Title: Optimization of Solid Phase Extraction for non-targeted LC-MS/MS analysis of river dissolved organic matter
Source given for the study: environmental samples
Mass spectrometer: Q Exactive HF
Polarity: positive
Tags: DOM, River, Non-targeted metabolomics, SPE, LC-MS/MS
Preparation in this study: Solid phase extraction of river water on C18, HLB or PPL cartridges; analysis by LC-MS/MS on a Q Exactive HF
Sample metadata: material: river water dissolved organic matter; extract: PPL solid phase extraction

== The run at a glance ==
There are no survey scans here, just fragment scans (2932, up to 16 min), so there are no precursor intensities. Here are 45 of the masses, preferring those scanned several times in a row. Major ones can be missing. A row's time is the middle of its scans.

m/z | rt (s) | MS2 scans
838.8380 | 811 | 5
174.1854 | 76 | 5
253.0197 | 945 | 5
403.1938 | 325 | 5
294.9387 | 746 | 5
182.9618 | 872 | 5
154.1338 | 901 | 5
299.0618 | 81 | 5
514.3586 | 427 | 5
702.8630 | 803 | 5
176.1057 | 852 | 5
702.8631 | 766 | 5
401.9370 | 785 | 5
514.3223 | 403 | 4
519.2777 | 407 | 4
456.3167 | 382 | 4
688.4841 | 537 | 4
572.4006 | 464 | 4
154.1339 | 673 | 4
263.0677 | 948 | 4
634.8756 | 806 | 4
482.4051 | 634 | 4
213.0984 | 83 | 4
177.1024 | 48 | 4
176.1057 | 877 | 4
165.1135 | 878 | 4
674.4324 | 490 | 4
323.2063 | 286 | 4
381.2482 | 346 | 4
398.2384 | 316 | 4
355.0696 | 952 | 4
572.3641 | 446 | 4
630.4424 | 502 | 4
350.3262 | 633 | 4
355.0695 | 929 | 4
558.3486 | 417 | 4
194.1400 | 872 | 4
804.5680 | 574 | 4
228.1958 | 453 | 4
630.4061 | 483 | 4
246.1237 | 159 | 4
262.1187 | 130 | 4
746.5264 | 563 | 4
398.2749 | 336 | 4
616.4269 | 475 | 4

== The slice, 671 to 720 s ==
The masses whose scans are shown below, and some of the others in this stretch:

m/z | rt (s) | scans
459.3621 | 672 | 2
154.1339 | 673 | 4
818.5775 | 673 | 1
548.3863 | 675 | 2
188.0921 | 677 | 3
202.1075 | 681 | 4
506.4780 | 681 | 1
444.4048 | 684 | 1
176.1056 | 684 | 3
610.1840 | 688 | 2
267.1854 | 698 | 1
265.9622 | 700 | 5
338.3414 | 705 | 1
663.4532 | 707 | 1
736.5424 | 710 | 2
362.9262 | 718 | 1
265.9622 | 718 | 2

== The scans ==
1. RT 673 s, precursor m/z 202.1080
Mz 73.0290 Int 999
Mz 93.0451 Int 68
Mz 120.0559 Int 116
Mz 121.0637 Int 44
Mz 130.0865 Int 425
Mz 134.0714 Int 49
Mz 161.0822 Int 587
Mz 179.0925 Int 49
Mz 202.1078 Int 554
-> Ion formula probably C9H16NO4+. Likely class: Carboxylic acids and derivatives. A better scan would help confirm this.
Annotated peaks: 73.0290 C3H5O2+; 130.0865 C6H12NO2+; 202.1078 precursor

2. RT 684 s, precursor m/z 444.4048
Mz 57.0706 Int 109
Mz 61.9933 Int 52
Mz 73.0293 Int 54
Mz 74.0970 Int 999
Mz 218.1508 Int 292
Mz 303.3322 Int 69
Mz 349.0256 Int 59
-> Ion formula probably C26H54NO4+. A better scan would help confirm this.
Annotated peaks: 57.0706 C4H9+; 73.0293 C3H5O2+; 74.0970 C4H12N+

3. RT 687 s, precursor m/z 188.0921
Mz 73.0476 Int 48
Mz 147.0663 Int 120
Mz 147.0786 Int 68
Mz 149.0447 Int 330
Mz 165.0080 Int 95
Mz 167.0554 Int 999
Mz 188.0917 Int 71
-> Likely siloxane background ion.

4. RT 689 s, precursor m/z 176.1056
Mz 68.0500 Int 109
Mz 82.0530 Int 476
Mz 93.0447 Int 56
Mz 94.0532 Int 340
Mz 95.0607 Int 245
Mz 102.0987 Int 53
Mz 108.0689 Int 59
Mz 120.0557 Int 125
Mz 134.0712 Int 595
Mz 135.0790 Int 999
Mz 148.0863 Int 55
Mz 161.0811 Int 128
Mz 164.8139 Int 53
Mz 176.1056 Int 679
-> Low-mass fragments fit 161.0811 C7H13O4+, 134.0712 C7H8N3+, 120.0557 C6H6N3+, 68.0500 C4H6N+.

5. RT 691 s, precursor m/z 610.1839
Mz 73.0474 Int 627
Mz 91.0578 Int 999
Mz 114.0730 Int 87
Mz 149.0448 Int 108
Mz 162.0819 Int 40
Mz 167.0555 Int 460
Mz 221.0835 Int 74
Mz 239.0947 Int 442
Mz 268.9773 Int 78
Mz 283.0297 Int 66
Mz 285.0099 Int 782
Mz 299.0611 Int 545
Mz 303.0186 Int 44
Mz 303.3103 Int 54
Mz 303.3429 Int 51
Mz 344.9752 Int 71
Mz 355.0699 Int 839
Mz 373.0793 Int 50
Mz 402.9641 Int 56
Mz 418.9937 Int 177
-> Likely siloxane background ion.

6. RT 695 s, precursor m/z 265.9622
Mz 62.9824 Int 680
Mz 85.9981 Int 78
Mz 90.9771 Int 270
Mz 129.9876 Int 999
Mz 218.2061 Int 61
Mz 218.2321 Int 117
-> Likely inorganic or metal-containing ion.

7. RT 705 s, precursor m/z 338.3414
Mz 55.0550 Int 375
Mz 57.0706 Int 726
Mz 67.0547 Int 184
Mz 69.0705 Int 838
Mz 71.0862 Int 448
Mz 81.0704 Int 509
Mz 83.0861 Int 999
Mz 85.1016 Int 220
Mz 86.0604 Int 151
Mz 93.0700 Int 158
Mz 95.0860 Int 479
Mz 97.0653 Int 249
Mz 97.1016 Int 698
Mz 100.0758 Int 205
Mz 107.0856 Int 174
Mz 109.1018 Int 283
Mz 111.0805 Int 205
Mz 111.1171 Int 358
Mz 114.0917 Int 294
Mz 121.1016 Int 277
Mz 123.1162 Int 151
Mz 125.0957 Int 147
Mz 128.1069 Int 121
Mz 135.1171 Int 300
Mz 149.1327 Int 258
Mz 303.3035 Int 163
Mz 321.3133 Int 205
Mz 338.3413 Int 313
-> Probably FA 22:1 amide, C22H43NO, as [M+H]+.
Annotated peaks: 55.0550 C4H7+; 57.0706 C4H9+; 67.0547 C5H7+; 69.0705 C5H9+; 71.0862 C5H11+; 81.0704 C6H9+; 83.0861 C6H11+; 85.1016 C6H13+; 86.0604 C4H8NO+; 93.0700 C7H9+; 95.0860 C7H11+; 97.0653 C6H9O+; 97.1016 C7H13+; 100.0758 C5H10NO+; 107.0856 C8H11+; 109.1018 C8H13+; 111.0805 C7H11O+; 111.1171 C8H15+; 114.0917 C6H12NO+; 121.1016 C9H13+; 123.1162 C9H15+; 125.0957 C8H13O+; 128.1069 C7H14NO+; 135.1171 C10H15+; 149.1327 C11H17+; 338.3413 precursor

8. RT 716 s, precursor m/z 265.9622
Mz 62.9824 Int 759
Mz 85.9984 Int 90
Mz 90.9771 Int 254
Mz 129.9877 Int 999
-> Likely inorganic or metal-containing ion.

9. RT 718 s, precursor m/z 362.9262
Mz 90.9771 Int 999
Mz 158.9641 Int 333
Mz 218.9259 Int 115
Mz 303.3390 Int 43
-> Likely salt cluster ion.

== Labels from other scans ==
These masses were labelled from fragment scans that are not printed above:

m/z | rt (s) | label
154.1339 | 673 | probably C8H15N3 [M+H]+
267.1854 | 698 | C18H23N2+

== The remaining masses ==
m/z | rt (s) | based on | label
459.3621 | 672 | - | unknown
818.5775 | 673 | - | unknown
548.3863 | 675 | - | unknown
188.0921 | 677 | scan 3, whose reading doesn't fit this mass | unknown
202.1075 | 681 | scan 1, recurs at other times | tentatively C9H16NO4+ (perhaps background, or a peak's tail)
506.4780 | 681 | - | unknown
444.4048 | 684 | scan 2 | tentatively C26H54NO4+
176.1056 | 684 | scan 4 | unknown
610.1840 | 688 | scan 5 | probably a siloxane background ion
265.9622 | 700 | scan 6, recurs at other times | probably an inorganic or metal-containing ion (perhaps background, or a peak's tail)
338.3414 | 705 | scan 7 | likely FA 22:1 amide, C22H43NO [M+H]+, usually a lab contaminant
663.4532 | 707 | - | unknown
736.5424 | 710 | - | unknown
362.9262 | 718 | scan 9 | probably a salt cluster ion
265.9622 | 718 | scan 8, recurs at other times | probably an inorganic or metal-containing ion (perhaps background, or a peak's tail)